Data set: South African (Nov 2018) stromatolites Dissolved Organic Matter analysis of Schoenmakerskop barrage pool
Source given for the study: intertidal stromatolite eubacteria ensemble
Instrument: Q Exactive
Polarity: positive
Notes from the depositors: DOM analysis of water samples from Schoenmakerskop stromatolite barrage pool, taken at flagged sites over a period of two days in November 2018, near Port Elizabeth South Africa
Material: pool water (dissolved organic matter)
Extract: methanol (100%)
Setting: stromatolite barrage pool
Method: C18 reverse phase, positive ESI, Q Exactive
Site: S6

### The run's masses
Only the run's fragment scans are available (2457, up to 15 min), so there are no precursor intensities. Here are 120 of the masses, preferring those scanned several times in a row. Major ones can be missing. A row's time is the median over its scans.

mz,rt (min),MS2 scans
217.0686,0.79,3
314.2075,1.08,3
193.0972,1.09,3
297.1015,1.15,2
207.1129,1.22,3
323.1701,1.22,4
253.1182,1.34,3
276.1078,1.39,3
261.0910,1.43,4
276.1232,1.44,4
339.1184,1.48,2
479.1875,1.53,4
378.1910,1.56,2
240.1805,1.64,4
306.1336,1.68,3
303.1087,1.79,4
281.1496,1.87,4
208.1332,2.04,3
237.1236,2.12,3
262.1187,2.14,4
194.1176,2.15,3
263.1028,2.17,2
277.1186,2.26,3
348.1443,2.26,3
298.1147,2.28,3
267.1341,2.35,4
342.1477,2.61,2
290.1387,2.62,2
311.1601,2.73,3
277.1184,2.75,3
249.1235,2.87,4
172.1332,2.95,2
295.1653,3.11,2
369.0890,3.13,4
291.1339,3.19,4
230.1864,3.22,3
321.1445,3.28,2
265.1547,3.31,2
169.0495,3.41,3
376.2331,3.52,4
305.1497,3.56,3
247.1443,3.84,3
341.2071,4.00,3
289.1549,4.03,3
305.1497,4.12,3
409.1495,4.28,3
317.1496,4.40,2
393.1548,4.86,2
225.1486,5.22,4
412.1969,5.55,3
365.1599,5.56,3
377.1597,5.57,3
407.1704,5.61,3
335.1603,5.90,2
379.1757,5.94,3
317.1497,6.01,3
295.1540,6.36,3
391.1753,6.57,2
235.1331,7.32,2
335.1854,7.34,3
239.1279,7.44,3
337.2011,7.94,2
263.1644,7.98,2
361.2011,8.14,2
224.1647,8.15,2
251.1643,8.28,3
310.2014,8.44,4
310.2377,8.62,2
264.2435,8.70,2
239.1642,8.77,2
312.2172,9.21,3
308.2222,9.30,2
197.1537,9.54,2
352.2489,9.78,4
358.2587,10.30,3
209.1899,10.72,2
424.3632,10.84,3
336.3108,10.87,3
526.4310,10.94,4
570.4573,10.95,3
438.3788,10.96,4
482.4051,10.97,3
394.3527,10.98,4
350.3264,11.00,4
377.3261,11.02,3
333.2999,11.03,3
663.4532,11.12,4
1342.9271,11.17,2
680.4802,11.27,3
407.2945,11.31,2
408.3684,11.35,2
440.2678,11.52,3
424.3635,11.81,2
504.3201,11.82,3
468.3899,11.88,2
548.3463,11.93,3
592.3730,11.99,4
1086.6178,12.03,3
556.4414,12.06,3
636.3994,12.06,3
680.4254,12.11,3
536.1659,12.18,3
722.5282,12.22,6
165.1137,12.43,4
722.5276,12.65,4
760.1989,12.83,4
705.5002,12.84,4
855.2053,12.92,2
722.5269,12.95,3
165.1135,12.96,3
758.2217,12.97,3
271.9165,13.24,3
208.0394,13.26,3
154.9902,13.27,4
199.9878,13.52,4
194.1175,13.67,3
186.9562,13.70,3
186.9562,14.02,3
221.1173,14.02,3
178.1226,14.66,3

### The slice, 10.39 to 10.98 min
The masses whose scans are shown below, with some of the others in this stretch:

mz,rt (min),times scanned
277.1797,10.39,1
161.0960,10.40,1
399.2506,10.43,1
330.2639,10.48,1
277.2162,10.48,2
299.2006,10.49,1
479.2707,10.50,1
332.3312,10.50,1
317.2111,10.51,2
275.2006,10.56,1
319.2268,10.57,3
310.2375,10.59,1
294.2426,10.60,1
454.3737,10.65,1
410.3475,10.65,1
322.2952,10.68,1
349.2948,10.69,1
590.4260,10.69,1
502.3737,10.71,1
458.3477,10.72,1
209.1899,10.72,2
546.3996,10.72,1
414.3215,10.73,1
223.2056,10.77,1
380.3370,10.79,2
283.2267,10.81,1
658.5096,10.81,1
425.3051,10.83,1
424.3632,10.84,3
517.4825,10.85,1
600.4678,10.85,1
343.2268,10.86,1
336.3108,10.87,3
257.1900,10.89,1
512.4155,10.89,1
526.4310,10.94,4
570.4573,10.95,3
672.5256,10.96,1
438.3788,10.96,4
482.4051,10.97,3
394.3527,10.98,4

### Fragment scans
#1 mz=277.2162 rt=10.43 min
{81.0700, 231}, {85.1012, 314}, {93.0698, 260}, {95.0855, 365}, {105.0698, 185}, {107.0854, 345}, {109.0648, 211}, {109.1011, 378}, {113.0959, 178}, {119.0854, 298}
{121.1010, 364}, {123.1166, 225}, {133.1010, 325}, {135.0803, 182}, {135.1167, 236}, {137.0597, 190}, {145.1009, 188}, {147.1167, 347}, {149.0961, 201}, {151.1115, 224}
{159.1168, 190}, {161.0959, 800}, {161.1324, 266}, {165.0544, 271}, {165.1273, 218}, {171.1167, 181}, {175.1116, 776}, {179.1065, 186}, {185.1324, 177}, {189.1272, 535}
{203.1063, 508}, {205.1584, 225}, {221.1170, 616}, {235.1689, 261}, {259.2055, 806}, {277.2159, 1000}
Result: Assigned ions: 259.2055 C18H27O+, 175.1116 C12H15O+, 161.0959 C11H13O+. The ion is C18H29O2+. (p = 1.00)

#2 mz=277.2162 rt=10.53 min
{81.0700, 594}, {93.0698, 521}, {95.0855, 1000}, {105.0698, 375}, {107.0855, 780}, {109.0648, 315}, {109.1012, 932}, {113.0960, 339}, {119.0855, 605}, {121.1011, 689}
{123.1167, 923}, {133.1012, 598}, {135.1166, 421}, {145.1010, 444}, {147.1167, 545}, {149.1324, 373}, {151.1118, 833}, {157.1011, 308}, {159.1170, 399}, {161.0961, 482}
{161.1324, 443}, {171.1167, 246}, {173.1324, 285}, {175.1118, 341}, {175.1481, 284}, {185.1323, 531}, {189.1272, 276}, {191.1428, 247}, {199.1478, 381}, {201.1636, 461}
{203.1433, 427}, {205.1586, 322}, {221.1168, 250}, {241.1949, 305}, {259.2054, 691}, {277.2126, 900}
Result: Peaks explained: 123.1167 C9H15+, 109.1012 C8H13+, 95.0855 C7H11+. The ion is C18H29O2+. (p = 1.00)

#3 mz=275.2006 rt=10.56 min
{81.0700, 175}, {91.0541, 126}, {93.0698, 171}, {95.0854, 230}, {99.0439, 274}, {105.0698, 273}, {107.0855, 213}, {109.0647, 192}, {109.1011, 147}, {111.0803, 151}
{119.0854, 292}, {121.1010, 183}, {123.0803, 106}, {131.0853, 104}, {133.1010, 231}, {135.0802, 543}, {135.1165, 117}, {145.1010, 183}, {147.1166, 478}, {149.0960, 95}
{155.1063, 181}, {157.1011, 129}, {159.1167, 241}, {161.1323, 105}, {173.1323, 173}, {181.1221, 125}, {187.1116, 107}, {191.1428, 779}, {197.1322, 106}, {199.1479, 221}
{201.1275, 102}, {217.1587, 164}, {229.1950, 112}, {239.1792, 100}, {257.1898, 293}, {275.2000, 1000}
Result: Fragment formulas: 257.1898 C18H25O+, 191.1428 C13H19O+, 147.1166 C11H15+, 119.0854 C9H11+, 105.0698 C8H9+, 99.0439 C5H7O2+. The ion is C18H27O2+. (p = 1.00)

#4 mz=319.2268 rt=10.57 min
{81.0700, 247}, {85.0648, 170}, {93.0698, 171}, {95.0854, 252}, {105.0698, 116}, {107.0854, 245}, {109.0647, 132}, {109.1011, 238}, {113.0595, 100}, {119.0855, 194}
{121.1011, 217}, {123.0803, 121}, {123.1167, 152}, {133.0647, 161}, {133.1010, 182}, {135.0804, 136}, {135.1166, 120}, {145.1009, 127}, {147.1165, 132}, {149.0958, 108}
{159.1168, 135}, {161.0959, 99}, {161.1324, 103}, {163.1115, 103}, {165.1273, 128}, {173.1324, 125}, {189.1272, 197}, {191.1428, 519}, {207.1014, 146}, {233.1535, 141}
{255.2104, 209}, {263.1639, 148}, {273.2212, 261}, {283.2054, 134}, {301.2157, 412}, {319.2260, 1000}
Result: The ion is C20H31O3+. (p = 1.00)

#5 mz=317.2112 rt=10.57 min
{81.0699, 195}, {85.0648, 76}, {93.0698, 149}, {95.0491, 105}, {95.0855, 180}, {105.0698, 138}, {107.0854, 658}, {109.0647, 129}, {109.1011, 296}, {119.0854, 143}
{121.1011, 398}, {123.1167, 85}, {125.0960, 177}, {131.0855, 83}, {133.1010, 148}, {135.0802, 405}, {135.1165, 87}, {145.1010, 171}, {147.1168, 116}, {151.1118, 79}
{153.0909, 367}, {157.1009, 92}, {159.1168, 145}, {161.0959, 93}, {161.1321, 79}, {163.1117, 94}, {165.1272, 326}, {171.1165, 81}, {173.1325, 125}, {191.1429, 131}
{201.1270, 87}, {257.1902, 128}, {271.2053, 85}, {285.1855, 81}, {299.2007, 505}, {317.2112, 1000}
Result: Assigned product ions: 299.2007 C20H27O2+, 165.1272 C11H17O+, 153.0909 C9H13O2+, 109.1011 C8H13+, 107.0854 C8H11+, 81.0699 C6H9+. Ion C20H29O3+, likely [M+H]+ of C20H28O3; structure open. (p = 0.77)

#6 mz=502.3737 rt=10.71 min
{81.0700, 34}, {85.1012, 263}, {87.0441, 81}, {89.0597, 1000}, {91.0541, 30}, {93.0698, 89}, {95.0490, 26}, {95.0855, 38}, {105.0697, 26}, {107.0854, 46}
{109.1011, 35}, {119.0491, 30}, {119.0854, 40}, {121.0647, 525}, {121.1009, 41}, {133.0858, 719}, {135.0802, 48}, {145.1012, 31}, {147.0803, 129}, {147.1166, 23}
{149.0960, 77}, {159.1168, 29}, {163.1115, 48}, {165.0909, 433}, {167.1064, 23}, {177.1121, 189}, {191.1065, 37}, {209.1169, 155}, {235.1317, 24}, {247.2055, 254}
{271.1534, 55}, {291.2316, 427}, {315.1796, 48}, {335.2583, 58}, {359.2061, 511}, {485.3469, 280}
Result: Ion C27H52NO7+, likely [M+NH4]+ of C27H48O7; structure open. (p = 1.00). Likely class: Benzene and substituted derivatives.
Structure candidates for C27H48O7 [M+NH4]+, most likely first:
- CCCCCCC(C)(C)c1ccc(OCCOCCOCCOCCOCCOCCO)cc1, p=0.21
- CCCCCCCCCc1ccc(OCCOCCOCCOCCOCCOCCO)cc1, p=0.14
- none of these, p=0.65

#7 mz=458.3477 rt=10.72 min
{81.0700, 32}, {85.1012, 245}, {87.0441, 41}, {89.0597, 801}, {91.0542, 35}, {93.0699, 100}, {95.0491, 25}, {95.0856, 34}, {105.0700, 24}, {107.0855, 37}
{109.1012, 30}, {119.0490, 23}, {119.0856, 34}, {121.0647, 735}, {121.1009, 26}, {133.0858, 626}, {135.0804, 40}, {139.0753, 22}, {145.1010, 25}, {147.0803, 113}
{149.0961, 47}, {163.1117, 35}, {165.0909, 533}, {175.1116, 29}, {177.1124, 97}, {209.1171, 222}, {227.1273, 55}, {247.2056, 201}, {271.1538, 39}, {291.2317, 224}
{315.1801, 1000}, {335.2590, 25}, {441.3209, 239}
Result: Assigned ions: 441.3209 C25H45O6+, 315.1801 C16H27O6+, 209.1171 C12H17O3+, 165.0909 C10H13O2+, 121.0647 C8H9O+, 85.1012 C6H13+. Ion C25H48NO6+, likely [M+NH4]+ of C25H44O6; structure open. (p = 1.00). Likely class: Benzene and substituted derivatives.
Structure candidates for C25H44O6 [M+NH4]+, most likely first:
- CCCCCCC(C)(C)c1ccc(OCCOCCOCCOCCOCCO)cc1, p=0.28
- CCCCCCCCCc1ccc(OCCOCCOCCOCCOCCO)cc1, p=0.14
- none of these, p=0.58

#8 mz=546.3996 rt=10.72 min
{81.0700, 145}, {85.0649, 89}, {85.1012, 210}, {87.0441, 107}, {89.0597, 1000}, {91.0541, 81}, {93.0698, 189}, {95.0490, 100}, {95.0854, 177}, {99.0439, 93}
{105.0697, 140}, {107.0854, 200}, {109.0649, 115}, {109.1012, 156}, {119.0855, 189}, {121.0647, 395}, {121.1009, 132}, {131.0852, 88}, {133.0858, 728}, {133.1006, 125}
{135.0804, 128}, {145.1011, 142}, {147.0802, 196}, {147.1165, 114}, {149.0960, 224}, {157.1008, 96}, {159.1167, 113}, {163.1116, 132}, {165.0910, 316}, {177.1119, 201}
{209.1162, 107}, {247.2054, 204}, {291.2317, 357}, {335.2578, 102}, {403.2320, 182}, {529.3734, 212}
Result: [M+NH4]+ of C29H52O8; a weak lead is CCCCCCCCCc1ccc(OCCOCCOCCOCCOCCOCCOCCO)cc1 or something close to it. (p = 0.52).
Structure candidates for C29H52O8 [M+NH4]+, most likely first:
- CCCCCCCCCc1ccc(OCCOCCOCCOCCOCCOCCOCCO)cc1, p=0.23
- CCCCCCC(C)(C)c1ccc(OCCOCCOCCOCCOCCOCCOCCO)cc1, p=0.11
- CCCCCCCCCc1ccccc1OCCOCCOCCOCCOCCOCCOCCO, p=0.05
- CCC(C)CCC(CC)c1ccc(OCCOCCOCCOCCOCCOCCOCCO)cc1, p=0.04
- none of these, p=0.57

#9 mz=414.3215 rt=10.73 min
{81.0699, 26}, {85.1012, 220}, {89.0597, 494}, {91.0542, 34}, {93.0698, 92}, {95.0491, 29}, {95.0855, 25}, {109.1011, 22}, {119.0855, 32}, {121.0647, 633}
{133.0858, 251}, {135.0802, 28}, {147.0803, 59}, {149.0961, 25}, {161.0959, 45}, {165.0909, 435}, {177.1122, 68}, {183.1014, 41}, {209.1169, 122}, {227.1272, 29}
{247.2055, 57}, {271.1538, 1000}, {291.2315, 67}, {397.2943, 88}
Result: Ion C23H44NO5+, likely [M+NH4]+ of C23H40O5; structure open. (p = 1.00)

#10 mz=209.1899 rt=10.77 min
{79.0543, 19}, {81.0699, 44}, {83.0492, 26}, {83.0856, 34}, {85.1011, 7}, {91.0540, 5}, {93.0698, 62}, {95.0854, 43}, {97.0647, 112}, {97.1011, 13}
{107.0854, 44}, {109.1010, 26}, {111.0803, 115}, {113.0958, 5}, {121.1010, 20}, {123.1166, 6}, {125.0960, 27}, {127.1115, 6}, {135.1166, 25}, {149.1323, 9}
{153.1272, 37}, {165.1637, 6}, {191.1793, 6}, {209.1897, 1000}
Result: The ion is C14H25O+. (p = 1.00)

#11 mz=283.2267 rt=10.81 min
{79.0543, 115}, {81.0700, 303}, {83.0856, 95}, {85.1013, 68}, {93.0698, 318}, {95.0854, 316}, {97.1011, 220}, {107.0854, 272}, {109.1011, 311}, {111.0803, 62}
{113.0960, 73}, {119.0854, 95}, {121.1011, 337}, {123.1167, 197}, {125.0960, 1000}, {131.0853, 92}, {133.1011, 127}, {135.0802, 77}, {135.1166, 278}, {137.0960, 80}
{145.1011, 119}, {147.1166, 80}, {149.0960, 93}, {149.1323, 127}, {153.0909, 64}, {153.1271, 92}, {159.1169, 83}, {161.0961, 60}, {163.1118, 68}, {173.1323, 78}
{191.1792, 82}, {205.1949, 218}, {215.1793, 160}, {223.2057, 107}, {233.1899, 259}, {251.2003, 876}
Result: Tentatively the lipid FA 16:2;O methyl ester (C17H30O3, [M+H]+). (p = 0.83)

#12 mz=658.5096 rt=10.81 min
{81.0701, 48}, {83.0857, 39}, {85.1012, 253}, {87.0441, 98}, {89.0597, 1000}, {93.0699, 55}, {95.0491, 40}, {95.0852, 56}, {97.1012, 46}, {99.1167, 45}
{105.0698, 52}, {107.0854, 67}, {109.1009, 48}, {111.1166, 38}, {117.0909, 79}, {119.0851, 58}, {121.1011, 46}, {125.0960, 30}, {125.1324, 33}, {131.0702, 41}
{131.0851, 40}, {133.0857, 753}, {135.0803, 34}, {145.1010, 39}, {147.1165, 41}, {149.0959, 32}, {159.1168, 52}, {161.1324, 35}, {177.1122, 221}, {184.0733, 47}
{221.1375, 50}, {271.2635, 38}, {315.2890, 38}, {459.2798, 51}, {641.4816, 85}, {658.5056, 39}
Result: [M+NH4]+ of C33H68O11; a weak lead is C13-Alcohol-10-ethoxylate, CCCCCCCCCCCCCOCCOCCOCCOCCOCCOCCOCCOCCOCCOCCO or something close to it. (p = 0.52). Likely class: Organooxygen compounds.
Structure candidates for C33H68O11 [M+NH4]+, most likely first:
- C13-Alcohol-10-ethoxylate, CCCCCCCCCCCCCOCCOCCOCCOCCOCCOCCOCCOCCOCCOCCO, p=0.41
- CC(C)CCCCCCCCCCOCCOCCOCCOCCOCCOCCOCCOCCOCCOCCO, p=0.05
- none of these, p=0.54

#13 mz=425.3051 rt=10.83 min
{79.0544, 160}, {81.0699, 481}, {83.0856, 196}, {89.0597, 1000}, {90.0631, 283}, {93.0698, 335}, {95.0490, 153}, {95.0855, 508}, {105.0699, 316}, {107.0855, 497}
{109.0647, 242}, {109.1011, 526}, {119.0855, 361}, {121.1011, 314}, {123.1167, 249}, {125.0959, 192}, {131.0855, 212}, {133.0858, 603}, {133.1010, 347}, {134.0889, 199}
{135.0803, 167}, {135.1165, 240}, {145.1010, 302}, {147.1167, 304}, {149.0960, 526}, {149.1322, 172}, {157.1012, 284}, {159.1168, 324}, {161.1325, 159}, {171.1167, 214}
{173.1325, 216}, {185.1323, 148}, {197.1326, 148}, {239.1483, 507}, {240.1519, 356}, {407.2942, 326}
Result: Ion C28H41O3+, likely [M+H]+ of C28H40O3; structure open. (p = 0.82)

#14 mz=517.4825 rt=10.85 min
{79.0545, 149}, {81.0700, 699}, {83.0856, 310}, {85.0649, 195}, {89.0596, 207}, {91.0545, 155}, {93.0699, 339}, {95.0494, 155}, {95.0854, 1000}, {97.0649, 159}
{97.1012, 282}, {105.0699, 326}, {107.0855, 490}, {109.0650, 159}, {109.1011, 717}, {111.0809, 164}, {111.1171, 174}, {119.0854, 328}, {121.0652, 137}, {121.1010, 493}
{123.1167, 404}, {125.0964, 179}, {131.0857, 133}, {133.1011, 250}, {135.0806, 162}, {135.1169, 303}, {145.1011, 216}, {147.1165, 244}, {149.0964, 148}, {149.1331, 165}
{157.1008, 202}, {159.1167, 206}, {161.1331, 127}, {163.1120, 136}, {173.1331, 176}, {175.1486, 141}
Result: The ion is C31H65O5+. (p = 0.96) Likely class: Fatty Acyls. A better scan would help confirm this.

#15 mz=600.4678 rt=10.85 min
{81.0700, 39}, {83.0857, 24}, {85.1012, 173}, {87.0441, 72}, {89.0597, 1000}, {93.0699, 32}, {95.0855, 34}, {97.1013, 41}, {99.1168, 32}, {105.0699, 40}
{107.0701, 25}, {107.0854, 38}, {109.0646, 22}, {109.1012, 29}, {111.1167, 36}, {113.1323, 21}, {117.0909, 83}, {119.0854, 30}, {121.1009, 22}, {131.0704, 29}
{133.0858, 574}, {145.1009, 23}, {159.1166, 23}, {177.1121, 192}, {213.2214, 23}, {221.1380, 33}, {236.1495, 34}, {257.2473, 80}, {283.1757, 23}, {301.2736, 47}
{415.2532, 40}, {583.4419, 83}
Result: [M+NH4]+ of C30H62O10; a weak lead is CCCCCCCCCCOCC(C)OCC(C)OCCOCCOCCOCCOCCOCCOCCO or something close to it. (p = 0.52). Likely class: Organooxygen compounds.
Structure candidates for C30H62O10 [M+NH4]+, most likely first:
- CCCCCCCCCCOCC(C)OCC(C)OCCOCCOCCOCCOCCOCCOCCO, p=0.37
- Polidocanol, CCCCCCCCCCCCOCCOCCOCCOCCOCCOCCOCCOCCOCCO, p=0.03
- none of these, p=0.60

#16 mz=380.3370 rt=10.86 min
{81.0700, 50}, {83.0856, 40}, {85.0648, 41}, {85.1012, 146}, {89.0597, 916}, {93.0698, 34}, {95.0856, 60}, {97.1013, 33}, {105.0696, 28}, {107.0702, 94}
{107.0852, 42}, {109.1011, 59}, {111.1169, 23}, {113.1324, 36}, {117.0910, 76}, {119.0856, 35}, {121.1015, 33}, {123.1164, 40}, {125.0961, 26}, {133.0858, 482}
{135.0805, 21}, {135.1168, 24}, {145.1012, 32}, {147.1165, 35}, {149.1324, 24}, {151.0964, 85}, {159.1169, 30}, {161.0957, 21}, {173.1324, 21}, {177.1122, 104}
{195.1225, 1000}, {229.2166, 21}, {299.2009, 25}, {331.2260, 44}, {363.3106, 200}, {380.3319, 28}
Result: Fragments: 363.3106 C20H43O5+, 195.1225 C8H19O5+. Likely 3,6,9,12-Tetraoxatetracosan-1-ol, CCCCCCCCCCCCOCCOCCOCCOCCO or a close isomer (C20H42O5, [M+NH4]+). (p = 0.80) Likely class: Organooxygen compounds.

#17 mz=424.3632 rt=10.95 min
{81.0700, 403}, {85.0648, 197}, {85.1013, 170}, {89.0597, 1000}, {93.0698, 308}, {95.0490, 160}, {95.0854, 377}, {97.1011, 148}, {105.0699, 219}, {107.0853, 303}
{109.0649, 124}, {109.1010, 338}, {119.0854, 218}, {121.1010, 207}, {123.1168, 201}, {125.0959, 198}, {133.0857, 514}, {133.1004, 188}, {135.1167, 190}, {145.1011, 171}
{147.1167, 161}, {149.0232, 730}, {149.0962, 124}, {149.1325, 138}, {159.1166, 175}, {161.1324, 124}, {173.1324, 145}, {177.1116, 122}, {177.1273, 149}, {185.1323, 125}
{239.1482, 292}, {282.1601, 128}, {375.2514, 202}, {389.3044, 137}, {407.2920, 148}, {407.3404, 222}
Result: Likely Laureth-5, CCCCCCCCCCCCOCCOCCOCCOCCOCCO or a close isomer (C22H46O6, [M+NH4]+). (p = 0.78). Likely class: Organooxygen compounds.
Structure candidates for C22H46O6 [M+NH4]+, most likely first:
- Laureth-5, CCCCCCCCCCCCOCCOCCOCCOCCOCCO, p=0.21
- none of these, p=0.79

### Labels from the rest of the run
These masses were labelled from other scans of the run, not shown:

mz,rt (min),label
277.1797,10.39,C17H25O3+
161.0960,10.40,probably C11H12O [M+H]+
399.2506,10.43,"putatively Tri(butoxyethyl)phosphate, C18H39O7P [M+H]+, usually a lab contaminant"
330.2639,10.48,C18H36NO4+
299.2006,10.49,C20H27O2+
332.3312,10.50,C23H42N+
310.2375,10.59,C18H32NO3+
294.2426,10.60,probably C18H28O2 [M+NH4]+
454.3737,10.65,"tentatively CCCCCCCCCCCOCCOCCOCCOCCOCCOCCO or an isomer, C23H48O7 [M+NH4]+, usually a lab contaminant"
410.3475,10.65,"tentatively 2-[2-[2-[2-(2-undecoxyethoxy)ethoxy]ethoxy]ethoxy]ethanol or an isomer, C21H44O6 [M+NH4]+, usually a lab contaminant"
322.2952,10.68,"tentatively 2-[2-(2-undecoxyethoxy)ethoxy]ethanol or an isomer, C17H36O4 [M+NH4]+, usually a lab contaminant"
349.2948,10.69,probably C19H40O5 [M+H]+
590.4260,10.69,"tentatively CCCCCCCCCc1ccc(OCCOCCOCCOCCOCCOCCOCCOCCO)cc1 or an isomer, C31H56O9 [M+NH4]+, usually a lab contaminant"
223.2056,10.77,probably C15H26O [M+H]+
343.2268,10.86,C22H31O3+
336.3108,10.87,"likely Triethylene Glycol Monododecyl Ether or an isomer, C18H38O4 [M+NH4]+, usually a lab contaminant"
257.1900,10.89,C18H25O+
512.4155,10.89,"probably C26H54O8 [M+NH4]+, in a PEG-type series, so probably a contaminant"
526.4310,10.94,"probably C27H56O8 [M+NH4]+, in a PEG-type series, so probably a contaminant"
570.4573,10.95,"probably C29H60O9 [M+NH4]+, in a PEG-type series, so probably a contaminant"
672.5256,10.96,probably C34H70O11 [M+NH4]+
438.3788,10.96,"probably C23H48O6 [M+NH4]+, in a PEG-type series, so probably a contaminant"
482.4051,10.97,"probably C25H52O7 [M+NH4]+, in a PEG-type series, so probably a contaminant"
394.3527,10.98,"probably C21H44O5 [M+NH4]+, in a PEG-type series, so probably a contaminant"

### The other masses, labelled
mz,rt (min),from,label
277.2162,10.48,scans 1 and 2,C18H29O2+
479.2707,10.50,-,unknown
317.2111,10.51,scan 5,probably C20H28O3 [M+H]+
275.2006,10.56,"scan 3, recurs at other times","C18H27O2+ (perhaps background, or a peak's tail)"
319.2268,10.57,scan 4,C20H31O3+
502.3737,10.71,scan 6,"probably C27H48O7 [M+NH4]+, in a PEG-type series, so probably a contaminant"
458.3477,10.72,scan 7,"probably C25H44O6 [M+NH4]+, in a PEG-type series, so probably a contaminant"
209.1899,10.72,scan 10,C14H25O+
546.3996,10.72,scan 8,"tentatively CCCCCCCCCc1ccc(OCCOCCOCCOCCOCCOCCOCCO)cc1 or an isomer, C29H52O8 [M+NH4]+, usually a lab contaminant"
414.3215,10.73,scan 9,"probably C23H40O5 [M+NH4]+, in a PEG-type series, so probably a contaminant"
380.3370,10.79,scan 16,"likely 3,6,9,12-Tetraoxatetracosan-1-ol or an isomer, C20H42O5 [M+NH4]+, usually a lab contaminant"
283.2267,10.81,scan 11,"tentatively FA 16:2;O methyl ester, C17H30O3 [M+H]+"
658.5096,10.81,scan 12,"tentatively C13-Alcohol-10-ethoxylate or an isomer, C33H68O11 [M+NH4]+, usually a lab contaminant"
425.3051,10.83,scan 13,probably C28H40O3 [M+H]+
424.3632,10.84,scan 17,"likely Laureth-5 or an isomer, C22H46O6 [M+NH4]+, usually a lab contaminant"
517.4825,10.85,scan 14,probably C31H65O5+
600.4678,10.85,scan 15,"tentatively CCCCCCCCCCOCC(C)OCC(C)OCCOCCOCCOCCOCCOCCOCCO or an isomer, C30H62O10 [M+NH4]+, usually a lab contaminant"